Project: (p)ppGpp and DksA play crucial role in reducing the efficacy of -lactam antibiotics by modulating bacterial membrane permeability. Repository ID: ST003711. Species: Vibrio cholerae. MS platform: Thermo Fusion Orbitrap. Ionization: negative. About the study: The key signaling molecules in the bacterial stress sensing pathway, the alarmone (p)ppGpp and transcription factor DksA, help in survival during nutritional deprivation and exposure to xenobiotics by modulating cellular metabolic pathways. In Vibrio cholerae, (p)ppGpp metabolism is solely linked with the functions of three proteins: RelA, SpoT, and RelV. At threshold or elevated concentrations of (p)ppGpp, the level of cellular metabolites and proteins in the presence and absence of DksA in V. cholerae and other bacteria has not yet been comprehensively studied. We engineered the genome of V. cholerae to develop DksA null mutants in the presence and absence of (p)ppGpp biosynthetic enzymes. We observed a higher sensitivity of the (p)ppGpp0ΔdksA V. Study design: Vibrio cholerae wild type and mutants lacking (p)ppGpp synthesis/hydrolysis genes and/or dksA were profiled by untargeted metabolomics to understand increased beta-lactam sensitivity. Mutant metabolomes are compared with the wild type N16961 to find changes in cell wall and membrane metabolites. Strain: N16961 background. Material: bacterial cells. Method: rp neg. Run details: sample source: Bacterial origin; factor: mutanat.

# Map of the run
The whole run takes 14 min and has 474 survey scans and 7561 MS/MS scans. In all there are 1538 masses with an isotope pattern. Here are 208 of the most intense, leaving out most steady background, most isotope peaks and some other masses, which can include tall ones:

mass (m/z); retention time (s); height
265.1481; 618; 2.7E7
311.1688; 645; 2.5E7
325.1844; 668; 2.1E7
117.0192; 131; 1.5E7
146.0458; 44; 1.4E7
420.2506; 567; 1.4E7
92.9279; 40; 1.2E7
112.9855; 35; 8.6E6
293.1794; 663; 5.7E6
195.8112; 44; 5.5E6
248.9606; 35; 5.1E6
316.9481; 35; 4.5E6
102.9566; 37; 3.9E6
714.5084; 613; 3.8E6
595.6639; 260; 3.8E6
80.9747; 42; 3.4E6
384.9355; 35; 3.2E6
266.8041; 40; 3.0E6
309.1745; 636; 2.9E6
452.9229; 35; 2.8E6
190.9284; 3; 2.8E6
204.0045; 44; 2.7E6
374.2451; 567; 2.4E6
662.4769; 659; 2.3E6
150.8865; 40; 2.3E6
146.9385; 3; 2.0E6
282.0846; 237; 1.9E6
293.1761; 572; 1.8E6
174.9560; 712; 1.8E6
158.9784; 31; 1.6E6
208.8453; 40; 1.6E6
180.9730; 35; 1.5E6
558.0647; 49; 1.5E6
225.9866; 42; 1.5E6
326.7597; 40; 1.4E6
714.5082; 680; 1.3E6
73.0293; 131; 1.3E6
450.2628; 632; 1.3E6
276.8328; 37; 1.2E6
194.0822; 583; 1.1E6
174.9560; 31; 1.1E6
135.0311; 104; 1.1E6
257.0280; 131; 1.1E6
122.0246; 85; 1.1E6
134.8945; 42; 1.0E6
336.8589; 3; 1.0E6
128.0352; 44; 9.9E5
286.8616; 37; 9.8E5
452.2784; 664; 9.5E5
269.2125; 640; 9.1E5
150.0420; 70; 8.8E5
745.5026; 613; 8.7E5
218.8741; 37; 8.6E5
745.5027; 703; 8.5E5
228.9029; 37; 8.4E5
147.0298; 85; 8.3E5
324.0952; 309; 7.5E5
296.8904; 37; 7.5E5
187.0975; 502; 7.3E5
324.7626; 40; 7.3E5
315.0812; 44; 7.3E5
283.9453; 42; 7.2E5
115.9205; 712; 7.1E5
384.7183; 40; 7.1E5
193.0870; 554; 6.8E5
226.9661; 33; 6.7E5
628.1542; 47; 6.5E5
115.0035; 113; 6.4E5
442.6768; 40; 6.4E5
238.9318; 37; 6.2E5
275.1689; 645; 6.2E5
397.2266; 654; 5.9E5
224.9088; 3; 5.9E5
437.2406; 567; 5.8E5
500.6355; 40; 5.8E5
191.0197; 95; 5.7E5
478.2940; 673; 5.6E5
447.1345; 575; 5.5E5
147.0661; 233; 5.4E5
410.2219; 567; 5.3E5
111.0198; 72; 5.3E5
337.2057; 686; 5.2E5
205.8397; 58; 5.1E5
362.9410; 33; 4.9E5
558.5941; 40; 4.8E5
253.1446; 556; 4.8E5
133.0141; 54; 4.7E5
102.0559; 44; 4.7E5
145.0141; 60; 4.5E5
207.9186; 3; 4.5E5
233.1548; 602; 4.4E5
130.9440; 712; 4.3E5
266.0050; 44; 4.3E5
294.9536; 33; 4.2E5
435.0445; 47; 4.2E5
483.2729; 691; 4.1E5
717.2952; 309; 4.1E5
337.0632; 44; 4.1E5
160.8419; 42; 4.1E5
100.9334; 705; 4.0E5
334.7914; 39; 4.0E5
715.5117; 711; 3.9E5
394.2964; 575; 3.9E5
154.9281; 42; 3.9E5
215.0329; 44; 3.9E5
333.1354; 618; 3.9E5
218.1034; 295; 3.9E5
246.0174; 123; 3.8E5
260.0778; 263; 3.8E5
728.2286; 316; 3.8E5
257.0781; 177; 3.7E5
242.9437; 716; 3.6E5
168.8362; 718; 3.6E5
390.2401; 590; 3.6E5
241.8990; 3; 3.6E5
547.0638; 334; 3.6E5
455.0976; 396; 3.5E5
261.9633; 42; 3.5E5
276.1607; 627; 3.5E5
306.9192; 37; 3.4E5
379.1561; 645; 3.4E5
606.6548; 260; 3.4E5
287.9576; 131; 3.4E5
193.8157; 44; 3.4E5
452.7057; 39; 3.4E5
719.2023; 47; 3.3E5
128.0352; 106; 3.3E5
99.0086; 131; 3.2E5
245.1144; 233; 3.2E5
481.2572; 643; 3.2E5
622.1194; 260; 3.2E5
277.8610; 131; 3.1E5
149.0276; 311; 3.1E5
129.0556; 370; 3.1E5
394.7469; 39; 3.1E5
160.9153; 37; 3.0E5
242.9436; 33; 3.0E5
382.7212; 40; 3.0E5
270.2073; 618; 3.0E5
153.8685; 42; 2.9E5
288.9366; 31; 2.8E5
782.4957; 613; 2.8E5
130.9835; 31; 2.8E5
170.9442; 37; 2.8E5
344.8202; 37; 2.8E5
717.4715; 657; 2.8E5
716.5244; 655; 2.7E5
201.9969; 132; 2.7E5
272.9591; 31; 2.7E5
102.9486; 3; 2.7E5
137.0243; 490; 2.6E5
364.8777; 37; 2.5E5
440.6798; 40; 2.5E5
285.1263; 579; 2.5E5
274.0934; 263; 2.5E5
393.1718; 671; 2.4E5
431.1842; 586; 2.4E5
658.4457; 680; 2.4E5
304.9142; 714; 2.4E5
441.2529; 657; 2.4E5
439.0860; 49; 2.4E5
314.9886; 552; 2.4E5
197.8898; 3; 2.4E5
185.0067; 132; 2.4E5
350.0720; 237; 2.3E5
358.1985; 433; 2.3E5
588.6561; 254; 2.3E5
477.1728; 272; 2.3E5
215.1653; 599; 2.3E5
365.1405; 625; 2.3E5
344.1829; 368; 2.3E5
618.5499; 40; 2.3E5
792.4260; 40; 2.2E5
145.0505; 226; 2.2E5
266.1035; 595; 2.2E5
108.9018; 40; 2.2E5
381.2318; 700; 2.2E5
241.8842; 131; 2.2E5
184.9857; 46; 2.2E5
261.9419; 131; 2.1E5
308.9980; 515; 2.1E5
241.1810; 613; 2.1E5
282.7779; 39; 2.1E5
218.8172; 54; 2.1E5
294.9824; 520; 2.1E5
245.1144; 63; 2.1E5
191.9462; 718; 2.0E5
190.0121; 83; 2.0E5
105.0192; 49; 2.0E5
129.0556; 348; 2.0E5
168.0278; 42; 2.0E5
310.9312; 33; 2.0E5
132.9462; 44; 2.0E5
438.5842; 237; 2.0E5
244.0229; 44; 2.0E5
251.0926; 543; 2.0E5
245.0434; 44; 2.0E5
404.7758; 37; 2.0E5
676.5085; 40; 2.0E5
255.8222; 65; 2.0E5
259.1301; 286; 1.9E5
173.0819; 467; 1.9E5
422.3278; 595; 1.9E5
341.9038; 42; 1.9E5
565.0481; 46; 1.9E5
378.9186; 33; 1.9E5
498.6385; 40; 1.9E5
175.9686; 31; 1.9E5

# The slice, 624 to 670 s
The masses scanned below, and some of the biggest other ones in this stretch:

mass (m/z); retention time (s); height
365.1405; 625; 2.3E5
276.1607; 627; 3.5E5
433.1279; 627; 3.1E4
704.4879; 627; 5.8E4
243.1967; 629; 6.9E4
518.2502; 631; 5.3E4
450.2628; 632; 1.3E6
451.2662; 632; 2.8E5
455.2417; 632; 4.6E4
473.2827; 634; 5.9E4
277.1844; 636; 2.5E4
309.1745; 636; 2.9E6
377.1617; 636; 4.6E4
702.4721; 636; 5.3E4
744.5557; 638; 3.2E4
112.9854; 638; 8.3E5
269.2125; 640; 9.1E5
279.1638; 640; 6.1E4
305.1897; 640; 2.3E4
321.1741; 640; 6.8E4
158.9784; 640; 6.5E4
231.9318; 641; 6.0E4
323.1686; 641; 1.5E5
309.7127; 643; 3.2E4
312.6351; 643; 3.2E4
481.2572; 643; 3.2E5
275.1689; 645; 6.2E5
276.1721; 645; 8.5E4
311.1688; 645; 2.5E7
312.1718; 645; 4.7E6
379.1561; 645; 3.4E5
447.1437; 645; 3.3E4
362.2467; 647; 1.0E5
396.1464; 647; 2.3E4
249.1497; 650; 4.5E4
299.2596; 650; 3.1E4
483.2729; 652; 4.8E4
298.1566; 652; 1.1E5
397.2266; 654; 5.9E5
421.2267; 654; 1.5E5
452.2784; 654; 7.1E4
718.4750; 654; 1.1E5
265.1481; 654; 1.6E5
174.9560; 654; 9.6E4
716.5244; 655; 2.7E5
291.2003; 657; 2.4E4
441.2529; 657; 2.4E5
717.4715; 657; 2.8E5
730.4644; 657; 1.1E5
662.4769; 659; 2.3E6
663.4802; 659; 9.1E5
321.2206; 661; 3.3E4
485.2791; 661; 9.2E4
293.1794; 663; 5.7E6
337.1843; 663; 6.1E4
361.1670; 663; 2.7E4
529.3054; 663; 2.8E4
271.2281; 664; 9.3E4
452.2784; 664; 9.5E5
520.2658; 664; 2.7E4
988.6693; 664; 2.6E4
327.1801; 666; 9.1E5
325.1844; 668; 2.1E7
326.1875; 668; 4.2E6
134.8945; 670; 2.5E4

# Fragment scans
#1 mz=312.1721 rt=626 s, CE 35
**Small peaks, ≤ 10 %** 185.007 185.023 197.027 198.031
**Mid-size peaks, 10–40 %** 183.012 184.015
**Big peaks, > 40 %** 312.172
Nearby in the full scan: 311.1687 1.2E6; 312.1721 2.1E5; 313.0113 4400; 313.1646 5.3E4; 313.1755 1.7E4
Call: Ion C17H27O3S-, likely [M-H]- of C17H28O3S; structure open. Class: Benzene and substituted derivatives. The selected precursor is its M+1 isotope peak.

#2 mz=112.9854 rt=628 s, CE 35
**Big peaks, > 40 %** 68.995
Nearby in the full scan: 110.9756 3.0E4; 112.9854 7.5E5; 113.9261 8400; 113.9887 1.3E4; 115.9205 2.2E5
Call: Likely Trifluoroacetic acid, O=C(O)C(F)(F)F (C2HF3O2, [M-H]-). Class: Carboxylic acids and derivatives. This scan alone may not settle the call.
Structure candidates for C2HF3O2 [M-H]-, most likely first: 0.77 Trifluoroacetic acid, O=C(O)C(F)(F)F | 0.23 other
Peak formulas, by exact mass: m/z 68.995 CF3- loss of CO2

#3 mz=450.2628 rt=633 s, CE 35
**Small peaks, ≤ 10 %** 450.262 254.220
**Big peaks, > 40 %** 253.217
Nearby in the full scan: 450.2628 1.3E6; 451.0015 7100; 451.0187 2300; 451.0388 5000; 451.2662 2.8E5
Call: Tentatively the lipid LPE 16:1 (C21H42NO7P, [M-H]-).
Peak formulas, by exact mass: m/z 253.217 C16H29O2- | m/z 450.262 C21H41NO7P- (precursor)

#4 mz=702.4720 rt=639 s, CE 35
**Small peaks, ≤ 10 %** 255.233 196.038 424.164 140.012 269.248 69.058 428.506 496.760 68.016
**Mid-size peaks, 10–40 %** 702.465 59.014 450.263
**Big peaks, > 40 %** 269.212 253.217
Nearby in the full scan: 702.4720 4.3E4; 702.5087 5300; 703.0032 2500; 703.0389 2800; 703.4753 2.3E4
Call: Ion C37H69NO9P-, likely [M-H]- of C37H70NO9P; structure open. Class: Glycerophospholipids.
Peak formulas, by exact mass: m/z 59.014 C2H3O2- | m/z 140.012 C2H7NO4P- | m/z 196.038 C5H11NO5P- | m/z 253.217 C16H29O2- | m/z 255.233 C16H31O2- | m/z 269.212 C16H29O3- | m/z 269.248 C17H33O2- | m/z 450.263 C21H41NO7P- | m/z 702.465 C37H69NO9P- (precursor)

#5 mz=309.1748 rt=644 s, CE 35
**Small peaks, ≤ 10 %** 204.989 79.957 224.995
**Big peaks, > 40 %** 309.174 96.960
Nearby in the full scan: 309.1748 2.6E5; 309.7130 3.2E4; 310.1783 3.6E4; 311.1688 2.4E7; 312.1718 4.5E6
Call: [M-H]- of C14H30O5S; probably C12-ae1s (tentative), CCCCCCCCCCCCOCCOS(=O)(=O)O or a near isomer. Class: Organic sulfuric acids and derivatives.
Peak formulas, by exact mass: m/z 96.960 HO4S- | m/z 309.174 C14H29O5S- (precursor)

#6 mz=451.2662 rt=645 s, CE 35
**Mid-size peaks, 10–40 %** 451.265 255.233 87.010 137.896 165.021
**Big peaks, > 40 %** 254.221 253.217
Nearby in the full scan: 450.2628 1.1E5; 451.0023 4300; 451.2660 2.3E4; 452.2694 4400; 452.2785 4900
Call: Ion formula probably C21H41NO7P-. The selected precursor is its M+1 isotope peak.

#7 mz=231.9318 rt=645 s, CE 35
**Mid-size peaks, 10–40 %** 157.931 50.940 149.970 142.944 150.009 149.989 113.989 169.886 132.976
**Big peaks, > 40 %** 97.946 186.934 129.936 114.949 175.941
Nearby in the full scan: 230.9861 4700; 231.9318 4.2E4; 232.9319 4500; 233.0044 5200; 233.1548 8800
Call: Reads as inorganic or metal-containing ion.

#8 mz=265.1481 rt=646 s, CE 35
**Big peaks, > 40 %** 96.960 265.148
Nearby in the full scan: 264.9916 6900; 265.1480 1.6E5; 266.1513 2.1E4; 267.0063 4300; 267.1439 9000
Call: [M-H]- of C12H26O4S; probably Dodecyl sulfate, CCCCCCCCCCCCOS(=O)(=O)O or a near isomer. Class: Organic sulfuric acids and derivatives. This scan alone may not settle the call.
Peak formulas, by exact mass: m/z 96.960 HO4S- | m/z 265.148 C12H25O4S- (precursor)

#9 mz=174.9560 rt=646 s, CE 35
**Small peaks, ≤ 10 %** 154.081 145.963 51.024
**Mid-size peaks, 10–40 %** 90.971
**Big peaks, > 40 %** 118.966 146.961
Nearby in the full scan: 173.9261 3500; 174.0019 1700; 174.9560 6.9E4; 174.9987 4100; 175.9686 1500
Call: Likely calcium adduct ion: CaC3H3O6-.

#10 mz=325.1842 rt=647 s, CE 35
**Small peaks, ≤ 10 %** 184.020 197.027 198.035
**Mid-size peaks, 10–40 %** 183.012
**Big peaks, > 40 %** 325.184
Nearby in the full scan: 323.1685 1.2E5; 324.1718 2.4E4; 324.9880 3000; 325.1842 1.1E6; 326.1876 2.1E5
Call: [M-H]- of C18H30O3S; a weak lead is 4-dodecan-6-ylbenzenesulfonic acid, CCCCCCC(CCCCC)c1ccc(S(=O)(=O)O)cc1 or something close to it. Class: Benzene and substituted derivatives.
Peak formulas, by exact mass: m/z 183.012 C8H7O3S- | m/z 184.020 C8H8O3S-• | m/z 197.027 C9H9O3S- | m/z 325.184 C18H29O3S- (precursor)

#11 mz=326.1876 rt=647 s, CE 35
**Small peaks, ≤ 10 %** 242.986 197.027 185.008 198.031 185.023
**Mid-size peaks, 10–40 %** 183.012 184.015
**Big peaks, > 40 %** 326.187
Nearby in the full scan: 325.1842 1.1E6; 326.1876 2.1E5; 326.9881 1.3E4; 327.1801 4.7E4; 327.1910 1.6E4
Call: [M-H]- of C18H30O3S; a weak lead is 4-dodecan-6-ylbenzenesulfonic acid, CCCCCCC(CCCCC)c1ccc(S(=O)(=O)O)cc1 or something close to it. Class: Benzene and substituted derivatives. The selected precursor is its M+1 isotope peak.

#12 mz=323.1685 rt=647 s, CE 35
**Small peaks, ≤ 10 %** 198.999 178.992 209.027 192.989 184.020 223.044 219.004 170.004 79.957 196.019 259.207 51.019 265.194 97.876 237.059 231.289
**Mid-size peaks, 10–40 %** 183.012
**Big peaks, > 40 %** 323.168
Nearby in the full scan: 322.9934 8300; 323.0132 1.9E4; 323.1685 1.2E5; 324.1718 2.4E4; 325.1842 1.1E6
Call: Ion formula probably C18H27O3S-.
Peak formulas, by exact mass: m/z 170.004 C7H6O3S-• | m/z 183.012 C8H7O3S- | m/z 184.020 C8H8O3S-• | m/z 196.019 C9H8O3S-• | m/z 209.027 C10H9O3S- | m/z 223.044 C11H11O3S- | m/z 237.059 C12H13O3S- loss of C6H14 | m/z 259.207 C18H27O- loss of O2S | m/z 323.168 C18H27O3S- (precursor)

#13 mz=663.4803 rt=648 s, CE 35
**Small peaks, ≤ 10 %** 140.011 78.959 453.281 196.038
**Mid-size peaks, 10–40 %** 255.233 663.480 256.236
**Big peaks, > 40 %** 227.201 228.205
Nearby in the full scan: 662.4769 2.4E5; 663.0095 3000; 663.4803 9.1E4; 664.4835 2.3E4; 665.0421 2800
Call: Lipid PE 30:0 (C35H70NO8P, [M-H]-); chains and positions are not fixed. The selected precursor is its M+1 isotope peak.

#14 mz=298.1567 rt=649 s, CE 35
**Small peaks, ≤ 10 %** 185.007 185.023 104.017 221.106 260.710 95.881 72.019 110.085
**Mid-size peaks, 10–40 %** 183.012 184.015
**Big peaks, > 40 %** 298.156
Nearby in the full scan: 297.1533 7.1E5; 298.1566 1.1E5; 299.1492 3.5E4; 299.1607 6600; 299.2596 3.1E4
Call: Ion C16H25O3S-, likely [M-H]- of C16H26O3S; structure open. Class: Benzene and substituted derivatives. The selected precursor is its M+1 isotope peak.

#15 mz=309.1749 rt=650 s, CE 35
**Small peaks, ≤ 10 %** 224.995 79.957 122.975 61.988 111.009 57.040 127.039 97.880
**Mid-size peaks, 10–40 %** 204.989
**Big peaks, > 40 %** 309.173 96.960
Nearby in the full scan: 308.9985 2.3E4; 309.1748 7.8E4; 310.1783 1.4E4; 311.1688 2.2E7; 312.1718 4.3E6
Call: [M-H]- of C14H30O5S; probably C12-ae1s (tentative), CCCCCCCCCCCCOCCOS(=O)(=O)O or a near isomer. Class: Organic sulfuric acids and derivatives.
Peak formulas, by exact mass: m/z 96.960 HO4S- | m/z 122.975 C2H3O4S- | m/z 309.173 C14H29O5S- (precursor)

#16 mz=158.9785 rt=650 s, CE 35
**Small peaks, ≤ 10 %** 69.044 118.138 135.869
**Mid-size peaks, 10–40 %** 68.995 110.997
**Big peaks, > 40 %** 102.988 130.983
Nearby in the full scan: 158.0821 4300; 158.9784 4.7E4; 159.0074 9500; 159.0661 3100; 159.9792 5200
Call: Likely magnesium adduct ion: MgC3H3O6-. This scan alone may not settle the call.

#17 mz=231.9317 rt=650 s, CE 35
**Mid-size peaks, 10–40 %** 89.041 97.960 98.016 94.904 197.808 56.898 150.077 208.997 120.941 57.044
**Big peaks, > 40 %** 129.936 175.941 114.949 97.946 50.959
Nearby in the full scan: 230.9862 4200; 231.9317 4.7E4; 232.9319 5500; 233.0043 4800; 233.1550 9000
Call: Reads as inorganic or metal-containing ion.

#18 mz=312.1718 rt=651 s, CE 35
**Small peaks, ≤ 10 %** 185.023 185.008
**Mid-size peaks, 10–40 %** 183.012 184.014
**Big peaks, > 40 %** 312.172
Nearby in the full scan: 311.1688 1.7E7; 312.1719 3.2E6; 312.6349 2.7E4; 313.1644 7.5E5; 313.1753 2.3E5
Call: Ion C17H27O3S-, likely [M-H]- of C17H28O3S; structure open. Class: Benzene and substituted derivatives. The selected precursor is its M+1 isotope peak.

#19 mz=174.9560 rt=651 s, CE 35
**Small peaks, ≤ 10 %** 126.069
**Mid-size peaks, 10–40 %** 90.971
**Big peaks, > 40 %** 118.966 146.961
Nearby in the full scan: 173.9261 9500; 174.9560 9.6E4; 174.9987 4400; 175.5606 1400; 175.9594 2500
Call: Likely calcium adduct ion: CaC3H3O6-.

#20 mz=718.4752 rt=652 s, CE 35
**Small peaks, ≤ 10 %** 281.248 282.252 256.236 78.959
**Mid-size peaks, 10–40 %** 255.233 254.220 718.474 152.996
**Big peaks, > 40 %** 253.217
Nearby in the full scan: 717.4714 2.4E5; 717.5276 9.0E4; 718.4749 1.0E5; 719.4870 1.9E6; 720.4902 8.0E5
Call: The ion is C38H70O10P-. Class: Glycerophospholipids. The selected precursor is its M+1 isotope peak.

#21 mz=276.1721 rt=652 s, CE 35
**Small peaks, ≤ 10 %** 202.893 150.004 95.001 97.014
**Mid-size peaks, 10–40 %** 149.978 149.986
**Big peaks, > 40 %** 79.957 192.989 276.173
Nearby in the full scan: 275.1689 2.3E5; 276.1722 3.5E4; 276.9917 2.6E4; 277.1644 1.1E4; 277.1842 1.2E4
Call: The ion is C14H27O3S-. The selected precursor is its M+1 isotope peak.

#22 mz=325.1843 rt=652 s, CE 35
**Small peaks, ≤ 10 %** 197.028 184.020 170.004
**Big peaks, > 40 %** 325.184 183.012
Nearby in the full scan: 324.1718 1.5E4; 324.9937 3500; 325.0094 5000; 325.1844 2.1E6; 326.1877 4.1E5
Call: [M-H]- of C18H30O3S; a weak lead is 4-dodecan-6-ylbenzenesulfonic acid, CCCCCCC(CCCCC)c1ccc(S(=O)(=O)O)cc1 or something close to it. Class: Benzene and substituted derivatives.
Peak formulas, by exact mass: m/z 183.012 C8H7O3S- | m/z 184.020 C8H8O3S-• | m/z 197.028 C9H9O3S- | m/z 325.184 C18H29O3S- (precursor)

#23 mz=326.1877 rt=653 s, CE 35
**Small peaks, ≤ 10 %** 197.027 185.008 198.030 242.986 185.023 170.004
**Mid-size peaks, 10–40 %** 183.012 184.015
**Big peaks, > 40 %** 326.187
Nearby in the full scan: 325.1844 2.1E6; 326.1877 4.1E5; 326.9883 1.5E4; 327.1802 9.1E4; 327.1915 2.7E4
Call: [M-H]- of C18H30O3S; a weak lead is 4-dodecan-6-ylbenzenesulfonic acid, CCCCCCC(CCCCC)c1ccc(S(=O)(=O)O)cc1 or something close to it. Class: Benzene and substituted derivatives. The selected precursor is its M+1 isotope peak.

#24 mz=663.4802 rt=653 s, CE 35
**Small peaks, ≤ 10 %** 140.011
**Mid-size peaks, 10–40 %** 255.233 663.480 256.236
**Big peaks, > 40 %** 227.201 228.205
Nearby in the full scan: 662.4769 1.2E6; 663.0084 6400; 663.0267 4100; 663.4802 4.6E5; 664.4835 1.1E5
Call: Lipid PE 30:0 (C35H70NO8P, [M-H]-); chains and positions are not fixed. The selected precursor is its M+1 isotope peak.

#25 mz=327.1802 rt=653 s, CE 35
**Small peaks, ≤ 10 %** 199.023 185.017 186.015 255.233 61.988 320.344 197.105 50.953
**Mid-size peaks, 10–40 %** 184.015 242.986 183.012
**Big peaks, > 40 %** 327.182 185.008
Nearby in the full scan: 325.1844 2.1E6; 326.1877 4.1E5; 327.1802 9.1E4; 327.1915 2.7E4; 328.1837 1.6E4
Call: Ion formula probably C18H29O3S-. The selected precursor is its M+2 isotope peak.

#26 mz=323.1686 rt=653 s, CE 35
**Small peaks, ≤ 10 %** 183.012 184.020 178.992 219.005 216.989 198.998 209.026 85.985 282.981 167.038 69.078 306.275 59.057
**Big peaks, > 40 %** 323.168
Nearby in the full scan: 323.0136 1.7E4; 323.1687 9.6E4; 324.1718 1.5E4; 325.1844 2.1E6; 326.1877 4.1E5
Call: Ion C18H27O3S-, likely [M-H]- of C18H28O3S; structure open.

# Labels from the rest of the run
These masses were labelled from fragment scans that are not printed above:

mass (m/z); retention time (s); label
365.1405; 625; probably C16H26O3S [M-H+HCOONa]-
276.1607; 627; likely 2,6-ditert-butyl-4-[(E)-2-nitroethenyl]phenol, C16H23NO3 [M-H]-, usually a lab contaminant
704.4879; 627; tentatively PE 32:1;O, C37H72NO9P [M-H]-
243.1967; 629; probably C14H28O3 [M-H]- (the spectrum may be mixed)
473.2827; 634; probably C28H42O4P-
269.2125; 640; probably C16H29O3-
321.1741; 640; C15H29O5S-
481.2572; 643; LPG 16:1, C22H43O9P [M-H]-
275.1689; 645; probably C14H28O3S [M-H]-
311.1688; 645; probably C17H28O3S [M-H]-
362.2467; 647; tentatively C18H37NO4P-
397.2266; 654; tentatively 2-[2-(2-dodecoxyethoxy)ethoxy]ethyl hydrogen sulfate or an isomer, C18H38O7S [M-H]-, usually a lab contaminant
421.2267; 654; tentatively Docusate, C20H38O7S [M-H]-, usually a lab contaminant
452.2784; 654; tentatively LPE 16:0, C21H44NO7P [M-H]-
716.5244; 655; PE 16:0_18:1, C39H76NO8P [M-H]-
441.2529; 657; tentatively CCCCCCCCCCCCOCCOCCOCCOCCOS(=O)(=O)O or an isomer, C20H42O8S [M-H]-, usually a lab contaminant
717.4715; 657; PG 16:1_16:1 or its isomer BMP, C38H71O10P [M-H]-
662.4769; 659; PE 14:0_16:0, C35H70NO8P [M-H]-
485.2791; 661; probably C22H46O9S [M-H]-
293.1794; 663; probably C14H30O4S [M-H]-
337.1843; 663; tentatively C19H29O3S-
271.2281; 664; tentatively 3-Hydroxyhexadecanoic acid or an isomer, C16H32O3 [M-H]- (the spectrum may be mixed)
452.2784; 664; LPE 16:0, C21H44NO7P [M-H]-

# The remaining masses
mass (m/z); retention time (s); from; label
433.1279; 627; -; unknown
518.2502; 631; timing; probably [M-H+HCOONa]- of the molecule that gives 450.2628 (tentatively LPE 16:1)
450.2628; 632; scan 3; tentatively LPE 16:1, C21H42NO7P [M-H]-
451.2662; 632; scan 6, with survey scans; probably an isotope peak of 450.2628
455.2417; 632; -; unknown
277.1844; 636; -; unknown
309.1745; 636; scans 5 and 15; likely C12-ae1s (tentative) or an isomer, C14H30O5S [M-H]-, usually a lab contaminant
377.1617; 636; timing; probably [M-H+HCOONa]- of the molecule that gives 309.1745 (likely C12-ae1s (tentative) or an isomer), usually a lab contaminant
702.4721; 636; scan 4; probably C37H70NO9P [M-H]-
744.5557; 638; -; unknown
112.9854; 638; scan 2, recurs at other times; likely Trifluoroacetic acid, C2HF3O2 [M-H]-, usually a lab contaminant (perhaps background, or a peak's tail)
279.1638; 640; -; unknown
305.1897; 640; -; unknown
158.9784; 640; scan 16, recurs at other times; probably a magnesium adduct ion (perhaps background, or a peak's tail)
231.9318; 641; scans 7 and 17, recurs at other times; probably an inorganic or metal-containing ion (perhaps background, or a peak's tail)
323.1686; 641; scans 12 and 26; probably C18H28O3S [M-H]-
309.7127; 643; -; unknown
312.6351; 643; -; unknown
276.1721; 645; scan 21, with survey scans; probably an isotope peak of 275.1689
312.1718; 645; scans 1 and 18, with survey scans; probably an isotope peak of 311.1688
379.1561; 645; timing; probably [M-H+HCOONa]- of the molecule that gives 311.1688 (C17H28O3S)
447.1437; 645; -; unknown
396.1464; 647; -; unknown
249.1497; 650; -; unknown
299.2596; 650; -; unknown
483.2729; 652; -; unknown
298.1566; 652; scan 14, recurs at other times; perhaps an isotope peak of C16H25O3S- (perhaps background, or a peak's tail)
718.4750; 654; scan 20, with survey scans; probably an isotope peak of 717.4715
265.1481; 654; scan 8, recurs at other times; likely Dodecyl sulfate or an isomer, C12H26O4S [M-H]-, usually a lab contaminant (perhaps background, or a peak's tail)
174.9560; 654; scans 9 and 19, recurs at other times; probably a calcium adduct ion (perhaps background, or a peak's tail)
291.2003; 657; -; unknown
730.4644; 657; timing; probably [M-H+HCOONa]- of the molecule that gives 662.4769 (PE 14:0_16:0)
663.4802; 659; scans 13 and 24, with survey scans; probably an isotope peak of 662.4769
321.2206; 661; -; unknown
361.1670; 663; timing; probably [M-H+HCOONa]- of the molecule that gives 293.1794 (C14H30O4S)
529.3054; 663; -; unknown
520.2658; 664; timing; probably [M-H+HCOONa]- of the molecule that gives 452.2784 (LPE 16:0)
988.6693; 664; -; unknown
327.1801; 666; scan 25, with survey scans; probably an isotope peak of 325.1844
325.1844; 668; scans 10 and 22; tentatively 4-dodecan-6-ylbenzenesulfonic acid or an isomer, C18H30O3S [M-H]-, usually a lab contaminant
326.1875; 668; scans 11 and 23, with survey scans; probably an isotope peak of 325.1844
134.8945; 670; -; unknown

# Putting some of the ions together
- At 632 s, 2 masses probably come from one molecule, tentatively LPE 16:1 (C21H42NO7P): 450.2628 [M-H]- and 518.2502 [M-H+HCOONa]-.
- At 636 s, 2 masses probably come from one molecule, likely C12-ae1s (tentative) or an isomer (C14H30O5S), usually a lab contaminant: 309.1745 [M-H]- and 377.1617 [M-H+HCOONa]-.
- At 645 s, 2 masses probably come from one molecule, C17H28O3S: 311.1688 [M-H]- and 379.1561 [M-H+HCOONa]-.
- At 659 s, 2 masses probably come from one molecule, PE 14:0_16:0 (C35H70NO8P): 662.4769 [M-H]- and 730.4644 [M-H+HCOONa]-.
- At 663 s, 2 masses probably come from one molecule, C14H30O4S: 293.1794 [M-H]- and 361.1670 [M-H+HCOONa]-.
- At 664 s, 2 masses probably come from one molecule, LPE 16:0 (C21H44NO7P): 452.2784 [M-H]- and 520.2658 [M-H+HCOONa]-.